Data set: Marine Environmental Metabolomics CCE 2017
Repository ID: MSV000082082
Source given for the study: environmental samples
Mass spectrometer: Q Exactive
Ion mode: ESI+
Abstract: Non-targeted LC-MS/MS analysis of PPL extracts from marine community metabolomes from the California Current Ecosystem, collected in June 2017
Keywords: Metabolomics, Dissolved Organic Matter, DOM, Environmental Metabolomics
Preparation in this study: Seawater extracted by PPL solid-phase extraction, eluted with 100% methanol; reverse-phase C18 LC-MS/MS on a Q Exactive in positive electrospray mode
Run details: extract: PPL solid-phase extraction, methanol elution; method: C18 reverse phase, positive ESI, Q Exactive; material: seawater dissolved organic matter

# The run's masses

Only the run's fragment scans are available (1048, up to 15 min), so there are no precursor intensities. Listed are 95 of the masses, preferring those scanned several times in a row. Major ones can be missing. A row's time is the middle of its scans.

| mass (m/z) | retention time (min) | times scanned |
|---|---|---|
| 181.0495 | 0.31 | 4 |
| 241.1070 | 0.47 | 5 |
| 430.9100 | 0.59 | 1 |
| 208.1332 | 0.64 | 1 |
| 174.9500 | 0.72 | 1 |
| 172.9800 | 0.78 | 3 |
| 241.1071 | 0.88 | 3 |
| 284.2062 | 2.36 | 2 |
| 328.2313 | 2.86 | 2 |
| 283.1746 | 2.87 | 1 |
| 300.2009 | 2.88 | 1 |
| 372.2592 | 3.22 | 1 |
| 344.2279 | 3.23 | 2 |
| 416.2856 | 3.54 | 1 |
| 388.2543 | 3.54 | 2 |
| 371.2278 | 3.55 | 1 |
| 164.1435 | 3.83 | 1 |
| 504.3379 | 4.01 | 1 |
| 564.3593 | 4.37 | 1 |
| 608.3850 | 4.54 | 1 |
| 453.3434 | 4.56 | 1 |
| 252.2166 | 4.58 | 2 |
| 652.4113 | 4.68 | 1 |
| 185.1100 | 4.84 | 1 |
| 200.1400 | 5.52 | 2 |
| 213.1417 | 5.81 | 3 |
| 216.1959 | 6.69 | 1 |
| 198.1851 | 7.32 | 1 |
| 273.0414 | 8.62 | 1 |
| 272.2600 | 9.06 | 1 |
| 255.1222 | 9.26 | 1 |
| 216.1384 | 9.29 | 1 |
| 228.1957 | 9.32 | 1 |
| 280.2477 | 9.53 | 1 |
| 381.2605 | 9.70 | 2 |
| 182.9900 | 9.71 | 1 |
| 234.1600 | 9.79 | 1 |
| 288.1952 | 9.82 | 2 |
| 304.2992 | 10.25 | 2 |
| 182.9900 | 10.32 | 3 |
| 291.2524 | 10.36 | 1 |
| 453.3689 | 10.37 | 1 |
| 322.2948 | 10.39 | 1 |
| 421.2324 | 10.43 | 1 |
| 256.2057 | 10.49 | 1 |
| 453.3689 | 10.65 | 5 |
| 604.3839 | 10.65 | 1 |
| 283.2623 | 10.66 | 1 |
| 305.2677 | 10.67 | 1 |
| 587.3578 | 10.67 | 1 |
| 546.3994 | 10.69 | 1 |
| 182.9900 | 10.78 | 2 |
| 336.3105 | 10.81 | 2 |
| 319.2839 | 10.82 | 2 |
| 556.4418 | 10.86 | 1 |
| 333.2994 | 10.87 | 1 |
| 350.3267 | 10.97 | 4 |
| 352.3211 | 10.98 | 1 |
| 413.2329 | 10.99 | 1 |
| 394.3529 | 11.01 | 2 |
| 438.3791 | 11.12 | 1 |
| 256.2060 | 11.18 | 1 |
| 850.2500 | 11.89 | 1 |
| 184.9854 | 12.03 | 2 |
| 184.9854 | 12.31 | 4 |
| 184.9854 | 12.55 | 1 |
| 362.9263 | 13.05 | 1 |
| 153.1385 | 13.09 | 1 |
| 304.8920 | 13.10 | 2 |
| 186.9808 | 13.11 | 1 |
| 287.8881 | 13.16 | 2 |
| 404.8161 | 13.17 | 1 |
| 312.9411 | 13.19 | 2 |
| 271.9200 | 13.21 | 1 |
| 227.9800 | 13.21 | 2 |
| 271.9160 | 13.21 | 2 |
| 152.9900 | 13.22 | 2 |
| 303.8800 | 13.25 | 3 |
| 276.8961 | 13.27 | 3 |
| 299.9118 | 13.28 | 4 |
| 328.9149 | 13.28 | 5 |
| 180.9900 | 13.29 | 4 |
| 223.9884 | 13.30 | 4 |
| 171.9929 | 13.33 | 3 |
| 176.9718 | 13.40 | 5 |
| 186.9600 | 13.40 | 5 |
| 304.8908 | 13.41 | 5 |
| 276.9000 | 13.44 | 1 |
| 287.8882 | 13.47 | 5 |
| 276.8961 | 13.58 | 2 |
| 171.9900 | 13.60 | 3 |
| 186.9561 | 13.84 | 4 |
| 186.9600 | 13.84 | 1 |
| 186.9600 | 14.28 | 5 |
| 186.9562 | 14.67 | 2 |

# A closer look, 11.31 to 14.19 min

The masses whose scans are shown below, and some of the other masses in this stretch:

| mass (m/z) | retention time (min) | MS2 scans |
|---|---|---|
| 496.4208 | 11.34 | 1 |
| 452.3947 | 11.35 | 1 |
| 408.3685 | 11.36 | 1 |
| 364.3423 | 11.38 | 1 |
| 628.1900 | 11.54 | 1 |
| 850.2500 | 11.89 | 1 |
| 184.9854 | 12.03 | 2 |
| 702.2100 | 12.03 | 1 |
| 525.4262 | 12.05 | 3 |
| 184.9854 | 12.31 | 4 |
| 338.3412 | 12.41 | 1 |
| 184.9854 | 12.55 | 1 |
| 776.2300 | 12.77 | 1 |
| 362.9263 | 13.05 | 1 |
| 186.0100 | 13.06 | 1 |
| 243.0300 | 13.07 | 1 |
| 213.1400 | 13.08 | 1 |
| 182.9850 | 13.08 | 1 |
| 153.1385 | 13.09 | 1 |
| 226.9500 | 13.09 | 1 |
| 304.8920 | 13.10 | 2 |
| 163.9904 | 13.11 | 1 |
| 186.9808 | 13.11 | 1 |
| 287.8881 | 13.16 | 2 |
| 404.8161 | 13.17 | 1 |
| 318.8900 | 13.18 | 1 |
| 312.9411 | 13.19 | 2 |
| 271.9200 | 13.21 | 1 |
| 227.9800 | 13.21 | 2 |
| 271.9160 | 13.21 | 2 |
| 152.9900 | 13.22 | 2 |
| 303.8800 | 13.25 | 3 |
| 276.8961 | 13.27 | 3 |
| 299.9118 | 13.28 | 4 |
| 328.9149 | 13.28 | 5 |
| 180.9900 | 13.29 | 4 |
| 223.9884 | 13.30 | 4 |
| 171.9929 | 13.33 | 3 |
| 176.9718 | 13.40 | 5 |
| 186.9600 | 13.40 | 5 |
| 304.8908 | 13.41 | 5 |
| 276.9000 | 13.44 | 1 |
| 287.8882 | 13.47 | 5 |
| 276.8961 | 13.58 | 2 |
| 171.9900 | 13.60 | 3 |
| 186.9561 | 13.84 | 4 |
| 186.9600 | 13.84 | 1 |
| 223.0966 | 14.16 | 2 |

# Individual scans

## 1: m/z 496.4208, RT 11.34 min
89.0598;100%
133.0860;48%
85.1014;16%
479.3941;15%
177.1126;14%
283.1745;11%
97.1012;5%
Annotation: Tentatively 3,6,9,12,15,18-Hexaoxadotriacontan-1-ol, CCCCCCCCCCCCCCOCCOCCOCCOCCOCCOCCO or a related isomer (C26H54O7, [M+NH4]+). (p = 0.59).
Peaks: 85.1014 = C6H13+; 97.1012 = C7H13+; 283.1745 = C12H27O7+; 479.3941 = C26H55O7+ (loss of NH3)

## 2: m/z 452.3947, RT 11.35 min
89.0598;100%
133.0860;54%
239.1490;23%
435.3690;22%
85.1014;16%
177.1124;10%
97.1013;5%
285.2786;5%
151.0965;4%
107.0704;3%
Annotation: Likely CCCCCCCCCCCCCCOCCOCCOCCOCCOCCO or a close isomer (C24H50O6, [M+NH4]+). (p = 0.73). Likely class: Organooxygen compounds.
Peaks: 85.1014 = C6H13+; 97.1013 = C7H13+; 239.1490 = C10H23O6+; 435.3690 = C24H51O6+ (loss of NH3)

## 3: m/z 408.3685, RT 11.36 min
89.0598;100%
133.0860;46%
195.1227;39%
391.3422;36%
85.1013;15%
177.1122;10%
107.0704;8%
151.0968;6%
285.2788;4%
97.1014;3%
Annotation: Tentatively 2-[2-[2-(2-tetradecoxyethoxy)ethoxy]ethoxy]ethanol, CCCCCCCCCCCCCCOCCOCCOCCOCCO or a related isomer (C22H46O5, [M+NH4]+). (p = 0.69).
Peaks: 85.1013 = C6H13+; 107.0704 = C4H11O3+; 151.0968 = C6H15O4+; 195.1227 = C8H19O5+; 391.3422 = C22H47O5+ (loss of NH3)

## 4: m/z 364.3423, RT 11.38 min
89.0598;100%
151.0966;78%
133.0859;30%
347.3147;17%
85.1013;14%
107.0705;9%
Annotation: Tentatively 2-[2-(2-tetradecoxyethoxy)ethoxy]ethanol, CCCCCCCCCCCCCCOCCOCCOCCO or a related isomer (C20H42O4, [M+NH4]+). (p = 0.61).
Peaks: 85.1013 = C6H13+; 107.0705 = C4H11O3+; 151.0966 = C6H15O4+; 347.3147 = C20H43O4+ (loss of NH3)

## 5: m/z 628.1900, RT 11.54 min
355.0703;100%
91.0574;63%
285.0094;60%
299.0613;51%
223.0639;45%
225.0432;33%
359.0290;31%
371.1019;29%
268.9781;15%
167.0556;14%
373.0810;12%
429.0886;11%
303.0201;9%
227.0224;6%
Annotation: Reads as siloxane background ion. (p = 0.95)

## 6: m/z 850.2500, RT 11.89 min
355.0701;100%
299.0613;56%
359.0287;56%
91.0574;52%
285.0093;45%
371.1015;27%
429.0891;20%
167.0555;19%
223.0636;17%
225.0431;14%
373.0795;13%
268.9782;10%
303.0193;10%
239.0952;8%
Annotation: Reads as siloxane background ion. (p = 0.95)

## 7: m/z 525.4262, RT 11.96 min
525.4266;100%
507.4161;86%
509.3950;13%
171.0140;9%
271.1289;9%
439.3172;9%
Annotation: Best formula C30H56N2O5 as [M+H]+; not identified further.
Peaks: 271.1289 = C12H19N2O5+; 439.3172 = C24H43N2O5+ (loss of C6H14); 507.4161 = C30H55N2O4+ (loss of H2O); 509.3950 = C29H53N2O5+ (loss of CH4); 525.4266 = C30H57N2O5+ (precursor)

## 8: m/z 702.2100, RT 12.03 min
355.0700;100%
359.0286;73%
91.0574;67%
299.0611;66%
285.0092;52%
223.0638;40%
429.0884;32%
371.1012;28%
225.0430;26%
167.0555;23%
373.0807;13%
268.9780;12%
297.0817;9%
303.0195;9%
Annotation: Reads as siloxane background ion. (p = 0.95)

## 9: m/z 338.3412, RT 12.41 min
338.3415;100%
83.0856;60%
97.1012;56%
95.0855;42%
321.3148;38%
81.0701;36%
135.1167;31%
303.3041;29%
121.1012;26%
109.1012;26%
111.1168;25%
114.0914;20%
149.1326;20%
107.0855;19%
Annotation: Ion C22H44NO+, likely [M+H]+ of C22H43NO; structure open. (p = 0.98). Likely class: Fatty Acyls.
Peaks: 81.0701 = C6H9+; 83.0856 = C6H11+; 95.0855 = C7H11+; 97.1012 = C7H13+; 107.0855 = C8H11+; 109.1012 = C8H13+; 111.1168 = C8H15+; 114.0914 = C6H12NO+; 121.1012 = C9H13+; 135.1167 = C10H15+; 149.1326 = C11H17+; 303.3041 = C22H39+ (loss of H2O + NH3); 321.3148 = C22H41O+ (loss of NH3); 338.3415 = C22H44NO+ (precursor)

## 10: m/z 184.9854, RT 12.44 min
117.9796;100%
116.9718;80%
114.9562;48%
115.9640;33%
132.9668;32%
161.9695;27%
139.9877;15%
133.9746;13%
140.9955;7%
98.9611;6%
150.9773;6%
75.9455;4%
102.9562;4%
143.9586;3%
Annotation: Reads as inorganic or metal-containing ion. (p = 0.80)

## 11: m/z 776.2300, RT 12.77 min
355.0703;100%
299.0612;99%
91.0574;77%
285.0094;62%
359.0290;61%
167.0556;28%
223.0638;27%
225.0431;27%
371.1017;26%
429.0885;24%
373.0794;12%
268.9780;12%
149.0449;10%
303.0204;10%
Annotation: Reads as siloxane background ion. (p = 0.95)

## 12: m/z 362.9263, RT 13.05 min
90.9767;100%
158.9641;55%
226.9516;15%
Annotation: Reads as salt cluster ion. (p = 0.94)

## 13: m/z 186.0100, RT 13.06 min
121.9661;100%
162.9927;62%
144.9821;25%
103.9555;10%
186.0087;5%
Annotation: Reads as inorganic or metal-containing ion. (p = 0.80)

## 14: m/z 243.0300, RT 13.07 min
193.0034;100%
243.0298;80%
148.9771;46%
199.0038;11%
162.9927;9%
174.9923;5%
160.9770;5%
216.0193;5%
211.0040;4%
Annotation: Reads as metal adduct ion. (p = 0.58)

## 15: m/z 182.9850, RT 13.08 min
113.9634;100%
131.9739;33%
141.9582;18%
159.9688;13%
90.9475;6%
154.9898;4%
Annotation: Reads as inorganic or metal-containing ion. (p = 0.80)

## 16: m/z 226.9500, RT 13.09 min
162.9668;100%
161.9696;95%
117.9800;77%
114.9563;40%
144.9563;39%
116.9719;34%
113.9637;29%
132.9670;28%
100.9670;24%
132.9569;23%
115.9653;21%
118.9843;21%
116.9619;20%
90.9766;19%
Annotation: Reads as salt cluster ion. (p = 0.80)

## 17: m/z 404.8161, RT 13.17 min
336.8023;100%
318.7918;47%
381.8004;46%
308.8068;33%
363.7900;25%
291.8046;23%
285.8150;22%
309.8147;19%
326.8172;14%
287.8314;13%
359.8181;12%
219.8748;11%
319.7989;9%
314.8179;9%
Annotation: Reads as inorganic or metal-containing ion. (p = 0.80)

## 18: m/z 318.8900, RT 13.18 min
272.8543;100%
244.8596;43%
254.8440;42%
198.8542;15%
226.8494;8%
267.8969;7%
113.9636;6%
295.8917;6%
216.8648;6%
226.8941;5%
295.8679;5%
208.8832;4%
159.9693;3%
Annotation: Reads as inorganic or metal-containing ion. (p = 0.80)

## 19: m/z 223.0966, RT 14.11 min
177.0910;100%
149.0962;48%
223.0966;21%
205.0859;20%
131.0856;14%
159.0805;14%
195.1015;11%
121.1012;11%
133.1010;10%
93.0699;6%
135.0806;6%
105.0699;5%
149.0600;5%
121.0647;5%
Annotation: Ion C12H15O4+, likely [M+H]+ of C12H14O4; structure open. (p = 0.86).
Peaks: 93.0699 = C7H9+; 105.0699 = C8H9+; 121.0647 = C8H9O+; 121.1012 = C9H13+; 131.0856 = C10H11+ (loss of C2H4O4); 133.1010 = C10H13+ (loss of C2H2O4); 135.0806 = C9H11O+ (loss of C3H4O3); 149.0600 = C9H9O2+ (loss of C3H6O2); 149.0962 = C10H13O+ (loss of C2H2O3); 159.0805 = C11H11O+ (loss of CH2O2 + H2O); 177.0910 = C11H13O2+ (loss of CH2O2); 195.1015 = C11H15O3+ (loss of CO); 205.0859 = C12H13O3+ (loss of H2O); 223.0966 = C12H15O4+ (precursor)

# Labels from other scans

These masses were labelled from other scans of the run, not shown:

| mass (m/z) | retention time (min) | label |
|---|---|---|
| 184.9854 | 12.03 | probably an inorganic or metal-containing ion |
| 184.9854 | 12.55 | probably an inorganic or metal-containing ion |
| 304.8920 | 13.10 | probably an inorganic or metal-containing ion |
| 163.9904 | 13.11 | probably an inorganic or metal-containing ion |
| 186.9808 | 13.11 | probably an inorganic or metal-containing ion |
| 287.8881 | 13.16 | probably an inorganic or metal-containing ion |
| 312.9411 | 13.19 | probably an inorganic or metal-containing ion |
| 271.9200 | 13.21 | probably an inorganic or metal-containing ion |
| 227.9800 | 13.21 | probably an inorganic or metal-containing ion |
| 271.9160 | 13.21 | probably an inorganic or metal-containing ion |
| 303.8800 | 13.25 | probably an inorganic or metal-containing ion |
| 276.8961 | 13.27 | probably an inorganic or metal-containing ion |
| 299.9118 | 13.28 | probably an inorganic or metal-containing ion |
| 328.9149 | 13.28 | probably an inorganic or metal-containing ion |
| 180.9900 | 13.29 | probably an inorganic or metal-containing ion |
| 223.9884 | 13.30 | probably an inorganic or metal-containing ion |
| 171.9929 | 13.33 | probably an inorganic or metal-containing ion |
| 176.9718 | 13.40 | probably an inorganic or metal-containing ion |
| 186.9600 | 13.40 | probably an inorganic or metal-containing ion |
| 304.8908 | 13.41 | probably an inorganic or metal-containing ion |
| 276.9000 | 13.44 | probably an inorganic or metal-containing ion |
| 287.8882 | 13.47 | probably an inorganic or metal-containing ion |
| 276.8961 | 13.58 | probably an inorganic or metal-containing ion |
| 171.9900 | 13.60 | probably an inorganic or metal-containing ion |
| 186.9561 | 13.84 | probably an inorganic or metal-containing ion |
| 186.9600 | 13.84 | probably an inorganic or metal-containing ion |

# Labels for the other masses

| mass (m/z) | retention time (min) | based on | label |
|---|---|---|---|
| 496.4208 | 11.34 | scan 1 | tentatively 3,6,9,12,15,18-Hexaoxadotriacontan-1-ol or an isomer, C26H54O7 [M+NH4]+, usually a lab contaminant |
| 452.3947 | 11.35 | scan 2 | likely CCCCCCCCCCCCCCOCCOCCOCCOCCOCCO or an isomer, C24H50O6 [M+NH4]+, usually a lab contaminant |
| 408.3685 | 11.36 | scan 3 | tentatively 2-[2-[2-(2-tetradecoxyethoxy)ethoxy]ethoxy]ethanol or an isomer, C22H46O5 [M+NH4]+, usually a lab contaminant |
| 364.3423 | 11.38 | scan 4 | tentatively 2-[2-(2-tetradecoxyethoxy)ethoxy]ethanol or an isomer, C20H42O4 [M+NH4]+, usually a lab contaminant |
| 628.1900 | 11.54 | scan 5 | probably a siloxane background ion |
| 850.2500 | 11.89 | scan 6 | probably a siloxane background ion |
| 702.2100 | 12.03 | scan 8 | probably a siloxane background ion |
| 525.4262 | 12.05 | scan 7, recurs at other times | probably C30H56N2O5 [M+H]+ (perhaps background, or a peak's tail) |
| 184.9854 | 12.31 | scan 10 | probably an inorganic or metal-containing ion |
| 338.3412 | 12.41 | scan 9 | probably C22H43NO [M+H]+ |
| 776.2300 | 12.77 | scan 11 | probably a siloxane background ion |
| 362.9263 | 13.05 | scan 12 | probably a salt cluster ion |
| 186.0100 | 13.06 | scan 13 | probably an inorganic or metal-containing ion |
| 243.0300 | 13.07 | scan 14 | probably a metal adduct ion |
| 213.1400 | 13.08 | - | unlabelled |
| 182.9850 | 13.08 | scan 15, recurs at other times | probably an inorganic or metal-containing ion (perhaps background, or a peak's tail) |
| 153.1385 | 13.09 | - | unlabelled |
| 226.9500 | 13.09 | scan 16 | probably a salt cluster ion |
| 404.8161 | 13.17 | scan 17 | probably an inorganic or metal-containing ion |
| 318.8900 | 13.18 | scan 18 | probably an inorganic or metal-containing ion |
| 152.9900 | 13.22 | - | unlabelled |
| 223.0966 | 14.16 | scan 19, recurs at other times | probably C12H14O4 [M+H]+ (perhaps background, or a peak's tail) |